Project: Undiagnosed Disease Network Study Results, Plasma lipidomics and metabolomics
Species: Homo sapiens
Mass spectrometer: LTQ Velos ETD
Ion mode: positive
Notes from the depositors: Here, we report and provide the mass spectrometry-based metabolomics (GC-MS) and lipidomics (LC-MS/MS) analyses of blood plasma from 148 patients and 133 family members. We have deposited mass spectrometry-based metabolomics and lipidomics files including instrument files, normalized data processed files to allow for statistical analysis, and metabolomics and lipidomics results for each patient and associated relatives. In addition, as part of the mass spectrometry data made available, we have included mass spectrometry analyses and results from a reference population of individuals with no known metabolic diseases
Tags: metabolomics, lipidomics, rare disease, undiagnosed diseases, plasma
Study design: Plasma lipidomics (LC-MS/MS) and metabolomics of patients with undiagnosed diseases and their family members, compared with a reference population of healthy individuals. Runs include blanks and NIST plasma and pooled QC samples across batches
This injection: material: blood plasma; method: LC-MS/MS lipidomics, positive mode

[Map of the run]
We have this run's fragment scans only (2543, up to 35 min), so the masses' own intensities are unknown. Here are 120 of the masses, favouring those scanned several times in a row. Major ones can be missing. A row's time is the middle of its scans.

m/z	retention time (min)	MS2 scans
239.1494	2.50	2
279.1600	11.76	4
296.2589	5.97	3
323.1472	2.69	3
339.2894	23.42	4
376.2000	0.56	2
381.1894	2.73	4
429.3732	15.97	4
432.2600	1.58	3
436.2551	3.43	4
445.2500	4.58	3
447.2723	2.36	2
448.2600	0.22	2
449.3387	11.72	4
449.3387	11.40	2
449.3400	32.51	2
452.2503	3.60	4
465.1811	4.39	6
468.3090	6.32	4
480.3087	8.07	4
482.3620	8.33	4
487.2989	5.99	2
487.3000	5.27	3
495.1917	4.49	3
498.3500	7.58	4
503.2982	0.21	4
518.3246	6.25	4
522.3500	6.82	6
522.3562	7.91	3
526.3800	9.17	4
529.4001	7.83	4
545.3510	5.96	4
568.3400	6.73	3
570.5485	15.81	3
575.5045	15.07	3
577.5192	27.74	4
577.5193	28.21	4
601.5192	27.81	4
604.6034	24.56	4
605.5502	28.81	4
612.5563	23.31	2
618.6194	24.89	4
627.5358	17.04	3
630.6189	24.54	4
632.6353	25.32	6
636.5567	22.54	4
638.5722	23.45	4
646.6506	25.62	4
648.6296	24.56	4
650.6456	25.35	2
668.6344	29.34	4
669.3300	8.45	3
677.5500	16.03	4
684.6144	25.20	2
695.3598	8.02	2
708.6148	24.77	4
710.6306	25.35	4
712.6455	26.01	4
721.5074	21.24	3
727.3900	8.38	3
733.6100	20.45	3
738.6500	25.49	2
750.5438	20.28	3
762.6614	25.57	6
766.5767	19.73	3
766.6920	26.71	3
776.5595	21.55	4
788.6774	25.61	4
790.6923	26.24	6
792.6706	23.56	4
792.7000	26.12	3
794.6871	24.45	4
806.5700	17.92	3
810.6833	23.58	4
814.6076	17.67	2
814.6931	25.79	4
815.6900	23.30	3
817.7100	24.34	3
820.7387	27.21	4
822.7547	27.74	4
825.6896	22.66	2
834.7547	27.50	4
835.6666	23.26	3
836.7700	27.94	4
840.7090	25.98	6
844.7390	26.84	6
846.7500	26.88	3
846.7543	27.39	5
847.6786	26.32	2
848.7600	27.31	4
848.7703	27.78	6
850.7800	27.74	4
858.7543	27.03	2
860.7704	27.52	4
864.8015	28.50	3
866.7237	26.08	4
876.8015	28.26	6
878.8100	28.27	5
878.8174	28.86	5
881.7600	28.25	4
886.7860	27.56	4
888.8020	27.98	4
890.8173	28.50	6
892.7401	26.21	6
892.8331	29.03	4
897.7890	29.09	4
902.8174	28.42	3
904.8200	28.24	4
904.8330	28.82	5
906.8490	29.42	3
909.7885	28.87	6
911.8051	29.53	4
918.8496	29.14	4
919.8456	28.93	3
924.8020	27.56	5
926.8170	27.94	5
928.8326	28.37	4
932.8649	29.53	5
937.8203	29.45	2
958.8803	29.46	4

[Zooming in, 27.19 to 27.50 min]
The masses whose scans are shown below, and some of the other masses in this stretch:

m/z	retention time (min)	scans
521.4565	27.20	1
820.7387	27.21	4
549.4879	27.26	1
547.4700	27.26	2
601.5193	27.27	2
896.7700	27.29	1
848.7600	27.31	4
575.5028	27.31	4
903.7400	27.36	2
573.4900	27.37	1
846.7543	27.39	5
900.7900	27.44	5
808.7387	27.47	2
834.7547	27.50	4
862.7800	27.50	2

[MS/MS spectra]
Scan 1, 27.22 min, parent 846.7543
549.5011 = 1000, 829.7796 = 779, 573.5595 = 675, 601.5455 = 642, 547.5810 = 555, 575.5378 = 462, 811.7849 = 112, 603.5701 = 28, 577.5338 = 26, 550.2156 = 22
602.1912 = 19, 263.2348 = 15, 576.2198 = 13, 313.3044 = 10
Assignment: Ion formula probably C53H100NO6+.

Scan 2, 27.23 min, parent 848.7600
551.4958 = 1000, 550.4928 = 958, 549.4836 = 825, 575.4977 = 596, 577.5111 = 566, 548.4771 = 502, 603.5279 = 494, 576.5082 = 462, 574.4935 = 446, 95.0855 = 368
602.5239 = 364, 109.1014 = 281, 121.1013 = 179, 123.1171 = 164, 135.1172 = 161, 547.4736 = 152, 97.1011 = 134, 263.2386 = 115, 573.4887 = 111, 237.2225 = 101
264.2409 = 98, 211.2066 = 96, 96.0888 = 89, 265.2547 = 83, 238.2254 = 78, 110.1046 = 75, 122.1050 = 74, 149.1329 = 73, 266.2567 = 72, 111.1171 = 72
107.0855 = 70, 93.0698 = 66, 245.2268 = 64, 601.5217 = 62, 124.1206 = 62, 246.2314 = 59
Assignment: Ion formula C53H100NO6+; adduct and structure open. The selected precursor is its M+2 isotope peak.

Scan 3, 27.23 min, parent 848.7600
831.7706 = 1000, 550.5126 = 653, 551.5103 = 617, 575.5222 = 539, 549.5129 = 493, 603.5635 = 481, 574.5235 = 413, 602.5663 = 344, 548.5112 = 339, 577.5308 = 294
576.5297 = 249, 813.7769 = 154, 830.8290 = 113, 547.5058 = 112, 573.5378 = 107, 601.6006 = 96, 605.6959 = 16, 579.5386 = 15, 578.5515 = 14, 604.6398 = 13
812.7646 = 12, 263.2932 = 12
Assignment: Ion formula C53H100NO6+; adduct and structure open. The selected precursor is its M+2 isotope peak.

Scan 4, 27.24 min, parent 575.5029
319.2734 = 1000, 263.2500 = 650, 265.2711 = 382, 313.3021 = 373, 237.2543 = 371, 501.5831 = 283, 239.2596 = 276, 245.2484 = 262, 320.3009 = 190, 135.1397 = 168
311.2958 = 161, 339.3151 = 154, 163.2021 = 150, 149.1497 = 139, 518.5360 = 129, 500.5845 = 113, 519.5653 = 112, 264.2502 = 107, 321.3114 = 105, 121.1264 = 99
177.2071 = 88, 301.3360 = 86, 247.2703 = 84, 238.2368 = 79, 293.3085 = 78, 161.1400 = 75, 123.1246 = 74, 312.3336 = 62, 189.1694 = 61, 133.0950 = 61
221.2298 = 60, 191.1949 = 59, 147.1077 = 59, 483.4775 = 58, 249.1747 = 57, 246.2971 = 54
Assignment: Ion formula C37H67O4+; adduct and structure open. A better scan would help confirm this.

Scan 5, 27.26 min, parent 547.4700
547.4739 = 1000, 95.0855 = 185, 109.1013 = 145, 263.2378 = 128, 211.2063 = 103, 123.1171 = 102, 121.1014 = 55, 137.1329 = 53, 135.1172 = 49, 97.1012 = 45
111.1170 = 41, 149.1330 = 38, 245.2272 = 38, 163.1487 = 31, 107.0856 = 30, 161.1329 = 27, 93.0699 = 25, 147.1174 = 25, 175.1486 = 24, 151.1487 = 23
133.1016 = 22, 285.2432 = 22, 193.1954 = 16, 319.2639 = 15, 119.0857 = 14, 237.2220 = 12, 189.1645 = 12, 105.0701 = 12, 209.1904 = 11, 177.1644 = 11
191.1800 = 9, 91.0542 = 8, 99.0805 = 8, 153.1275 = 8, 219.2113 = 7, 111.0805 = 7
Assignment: Ion C35H63O4+, likely [M+H-H2O]+ of C35H64O5; structure open. (p = 0.90).
Peaks:
- 547.4739 C35H63O4+ precursor
- 319.2639 C21H35O2+
- 285.2432 C17H33O3+
- 263.2378 C18H31O+
- 245.2272 C18H29+
- 237.2220 C16H29O+
- 211.2063 C14H27O+
- 209.1904 C14H25O+
- 193.1954 C14H25+
- 191.1800 C14H23+
- 189.1645 C14H21+
- 177.1644 C13H21+
- 175.1486 C13H19+
- 163.1487 C12H19+
- 161.1329 C12H17+
- 153.1275 C10H17O+
- 151.1487 C11H19+
- 149.1330 C11H17+
- 147.1174 C11H15+
- 137.1329 C10H17+
- 135.1172 C10H15+
- 133.1016 C10H13+
- 123.1171 C9H15+
- 121.1014 C9H13+
- 119.0857 C9H11+
- 111.1170 C8H15+
- 109.1013 C8H13+
- 107.0856 C8H11+
- 105.0701 C8H9+
- 99.0805 C6H11O+
- 97.1012 C7H13+
- 95.0855 C7H11+
- 93.0699 C7H9+
- 91.0542 C7H7+

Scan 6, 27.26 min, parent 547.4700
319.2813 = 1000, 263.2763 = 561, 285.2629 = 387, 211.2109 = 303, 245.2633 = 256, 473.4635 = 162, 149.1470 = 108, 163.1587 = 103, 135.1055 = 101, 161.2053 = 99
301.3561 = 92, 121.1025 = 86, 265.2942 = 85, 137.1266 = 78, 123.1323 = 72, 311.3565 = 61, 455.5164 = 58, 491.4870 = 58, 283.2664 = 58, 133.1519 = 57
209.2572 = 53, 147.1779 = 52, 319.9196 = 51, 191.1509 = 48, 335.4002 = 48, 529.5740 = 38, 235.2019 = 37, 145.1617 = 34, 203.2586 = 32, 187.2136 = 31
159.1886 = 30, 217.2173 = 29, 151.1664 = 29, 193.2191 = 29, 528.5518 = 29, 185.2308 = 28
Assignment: Ion formula C35H63O4+; adduct and structure open. A better scan would help confirm this.

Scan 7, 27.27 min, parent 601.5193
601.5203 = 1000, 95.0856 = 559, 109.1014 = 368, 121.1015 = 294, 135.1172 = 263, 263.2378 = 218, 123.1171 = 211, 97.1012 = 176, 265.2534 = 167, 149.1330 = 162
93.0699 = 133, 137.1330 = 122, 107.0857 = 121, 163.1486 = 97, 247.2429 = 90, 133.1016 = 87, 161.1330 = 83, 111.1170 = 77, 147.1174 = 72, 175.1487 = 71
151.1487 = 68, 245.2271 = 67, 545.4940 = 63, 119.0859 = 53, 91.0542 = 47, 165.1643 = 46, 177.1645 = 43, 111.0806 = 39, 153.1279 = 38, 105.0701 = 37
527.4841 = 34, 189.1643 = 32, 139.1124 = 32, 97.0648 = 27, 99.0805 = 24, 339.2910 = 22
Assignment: Ion formula probably C39H69O4+. (p = 0.85).
Peaks:
- 601.5203 C39H69O4+ precursor
- 545.4940 C36H65O3+ (C3H4O lost)
- 527.4841 C36H63O2+ (C3H6O2 lost)
- 265.2534 C18H33O+
- 263.2378 C18H31O+
- 247.2429 C18H31+
- 245.2271 C18H29+
- 189.1643 C14H21+
- 177.1645 C13H21+
- 175.1487 C13H19+
- 165.1643 C12H21+
- 163.1486 C12H19+
- 161.1330 C12H17+
- 153.1279 C10H17O+
- 151.1487 C11H19+
- 149.1330 C11H17+
- 147.1174 C11H15+
- 139.1124 C9H15O+
- 137.1330 C10H17+
- 135.1172 C10H15+
- 133.1016 C10H13+
- 123.1171 C9H15+
- 121.1015 C9H13+
- 119.0859 C9H11+
- 111.1170 C8H15+
- 111.0806 C7H11O+
- 109.1014 C8H13+
- 107.0857 C8H11+
- 105.0701 C8H9+
- 99.0805 C6H11O+
- 97.1012 C7H13+
- 97.0648 C6H9O+
- 95.0856 C7H11+
- 93.0699 C7H9+
- 91.0542 C7H7+

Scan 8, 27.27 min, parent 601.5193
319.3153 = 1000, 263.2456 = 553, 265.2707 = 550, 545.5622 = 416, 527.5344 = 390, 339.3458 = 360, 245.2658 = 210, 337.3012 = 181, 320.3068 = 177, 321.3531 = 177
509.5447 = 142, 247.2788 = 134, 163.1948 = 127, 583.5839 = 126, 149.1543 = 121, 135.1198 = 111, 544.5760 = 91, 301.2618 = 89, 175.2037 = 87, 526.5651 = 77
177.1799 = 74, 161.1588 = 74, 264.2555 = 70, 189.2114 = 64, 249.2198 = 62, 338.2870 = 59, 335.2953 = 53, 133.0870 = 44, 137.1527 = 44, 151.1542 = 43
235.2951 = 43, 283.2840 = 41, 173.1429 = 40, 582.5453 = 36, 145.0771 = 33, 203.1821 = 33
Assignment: Ion formula probably C39H69O4+. A better scan would help confirm this.

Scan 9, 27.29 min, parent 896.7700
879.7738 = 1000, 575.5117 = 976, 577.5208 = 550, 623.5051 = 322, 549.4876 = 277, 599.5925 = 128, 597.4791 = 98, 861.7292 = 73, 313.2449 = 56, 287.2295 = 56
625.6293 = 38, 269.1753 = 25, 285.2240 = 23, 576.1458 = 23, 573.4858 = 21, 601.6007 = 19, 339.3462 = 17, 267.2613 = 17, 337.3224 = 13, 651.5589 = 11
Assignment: Ion formula C57H102NO6+; adduct and structure open. (p = 0.95). Class: Glycerolipids.
Peaks:
- 623.5051 C41H67O4+
- 577.5208 C37H69O4+
- 549.4876 C35H65O4+

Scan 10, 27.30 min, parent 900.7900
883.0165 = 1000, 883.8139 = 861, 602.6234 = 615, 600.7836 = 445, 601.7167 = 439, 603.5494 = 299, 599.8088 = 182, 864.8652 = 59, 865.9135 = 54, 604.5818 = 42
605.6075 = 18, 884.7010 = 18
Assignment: Ion formula probably C57H104NO6+. The selected precursor is its M+2 isotope peak.

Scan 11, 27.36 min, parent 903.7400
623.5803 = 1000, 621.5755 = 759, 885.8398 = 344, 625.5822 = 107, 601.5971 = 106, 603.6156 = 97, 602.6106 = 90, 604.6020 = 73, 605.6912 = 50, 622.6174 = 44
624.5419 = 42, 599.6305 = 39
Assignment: Ion formula probably C57H100NaO6+. A better scan would help confirm this.

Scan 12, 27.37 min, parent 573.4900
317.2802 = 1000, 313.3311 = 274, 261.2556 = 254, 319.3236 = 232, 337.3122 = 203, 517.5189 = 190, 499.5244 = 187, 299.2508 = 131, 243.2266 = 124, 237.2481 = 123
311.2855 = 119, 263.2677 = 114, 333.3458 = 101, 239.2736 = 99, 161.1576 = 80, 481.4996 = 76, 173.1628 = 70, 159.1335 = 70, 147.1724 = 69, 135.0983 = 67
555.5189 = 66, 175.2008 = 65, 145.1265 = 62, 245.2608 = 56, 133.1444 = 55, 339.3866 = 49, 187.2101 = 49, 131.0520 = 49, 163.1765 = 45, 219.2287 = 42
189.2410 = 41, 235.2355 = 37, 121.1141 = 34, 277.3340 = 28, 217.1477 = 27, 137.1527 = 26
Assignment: Ion formula probably C34H69O4S+. A better scan would help confirm this.

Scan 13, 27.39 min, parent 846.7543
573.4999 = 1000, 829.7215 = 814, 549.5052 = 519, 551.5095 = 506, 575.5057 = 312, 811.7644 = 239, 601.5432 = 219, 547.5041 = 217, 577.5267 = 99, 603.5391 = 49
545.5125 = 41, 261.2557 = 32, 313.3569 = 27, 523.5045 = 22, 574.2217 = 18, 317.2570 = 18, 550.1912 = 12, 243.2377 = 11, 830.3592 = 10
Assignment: Ion formula probably C53H100NO6+.

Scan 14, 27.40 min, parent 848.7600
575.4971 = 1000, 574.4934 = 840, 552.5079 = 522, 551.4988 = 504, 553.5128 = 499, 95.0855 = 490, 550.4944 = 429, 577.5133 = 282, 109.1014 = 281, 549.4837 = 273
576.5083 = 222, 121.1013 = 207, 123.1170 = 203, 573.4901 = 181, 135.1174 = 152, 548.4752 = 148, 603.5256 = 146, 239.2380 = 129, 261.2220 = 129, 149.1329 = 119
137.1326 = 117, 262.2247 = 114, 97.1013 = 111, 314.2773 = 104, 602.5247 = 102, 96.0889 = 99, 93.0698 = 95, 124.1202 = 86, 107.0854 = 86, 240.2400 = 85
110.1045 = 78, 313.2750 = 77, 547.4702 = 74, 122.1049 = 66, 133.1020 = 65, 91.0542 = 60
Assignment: Ion formula C53H100NO6+; adduct and structure open. The selected precursor is its M+2 isotope peak.

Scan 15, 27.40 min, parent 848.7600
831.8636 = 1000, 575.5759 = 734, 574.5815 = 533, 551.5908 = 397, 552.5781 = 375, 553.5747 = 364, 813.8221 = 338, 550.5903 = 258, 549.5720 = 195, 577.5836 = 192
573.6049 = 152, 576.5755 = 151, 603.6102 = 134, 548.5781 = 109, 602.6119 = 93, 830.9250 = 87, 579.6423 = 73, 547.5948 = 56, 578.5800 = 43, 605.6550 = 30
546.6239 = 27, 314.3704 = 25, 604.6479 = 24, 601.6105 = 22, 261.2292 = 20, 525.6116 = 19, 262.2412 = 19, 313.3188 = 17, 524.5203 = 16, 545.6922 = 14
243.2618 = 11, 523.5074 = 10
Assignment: Ion formula probably C53H100NO6+. The selected precursor is its M+2 isotope peak.

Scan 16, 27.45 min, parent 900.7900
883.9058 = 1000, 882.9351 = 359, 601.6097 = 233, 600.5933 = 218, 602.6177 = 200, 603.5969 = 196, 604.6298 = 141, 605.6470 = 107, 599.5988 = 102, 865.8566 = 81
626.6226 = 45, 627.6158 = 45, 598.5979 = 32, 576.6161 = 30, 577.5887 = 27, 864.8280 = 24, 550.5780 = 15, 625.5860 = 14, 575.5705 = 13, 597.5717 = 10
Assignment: Ion formula probably C57H104NO6+. The selected precursor is its M+2 isotope peak.

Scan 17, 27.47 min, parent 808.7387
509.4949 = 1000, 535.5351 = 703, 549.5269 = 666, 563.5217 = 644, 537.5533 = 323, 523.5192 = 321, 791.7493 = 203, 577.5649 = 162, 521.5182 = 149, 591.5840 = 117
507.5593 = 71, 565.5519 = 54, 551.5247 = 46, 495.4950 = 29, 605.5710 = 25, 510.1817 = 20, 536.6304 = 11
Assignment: Ion formula probably C50H98NO6+. (p = 0.76).
Peaks:
- 549.5269 C36H69O3+
- 509.4949 C33H65O3+

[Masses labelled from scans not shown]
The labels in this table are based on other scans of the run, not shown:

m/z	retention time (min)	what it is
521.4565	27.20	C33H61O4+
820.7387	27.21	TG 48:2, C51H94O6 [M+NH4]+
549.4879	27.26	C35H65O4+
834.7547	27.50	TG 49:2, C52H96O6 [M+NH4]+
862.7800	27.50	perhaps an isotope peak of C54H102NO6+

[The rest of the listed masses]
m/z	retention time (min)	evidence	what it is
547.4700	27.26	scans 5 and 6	probably C35H64O5 [M+H-H2O]+
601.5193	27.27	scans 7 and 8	tentatively C39H69O4+
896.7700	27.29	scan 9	C57H102NO6+
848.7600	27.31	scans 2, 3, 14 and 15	perhaps an isotope peak of C53H100NO6+
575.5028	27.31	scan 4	probably C37H67O4+
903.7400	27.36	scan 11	tentatively C57H100NaO6+
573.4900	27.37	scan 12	tentatively C34H69O4S+
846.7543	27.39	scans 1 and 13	tentatively C53H100NO6+
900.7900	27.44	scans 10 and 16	perhaps an isotope peak of C57H104NO6+
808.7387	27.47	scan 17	tentatively C50H98NO6+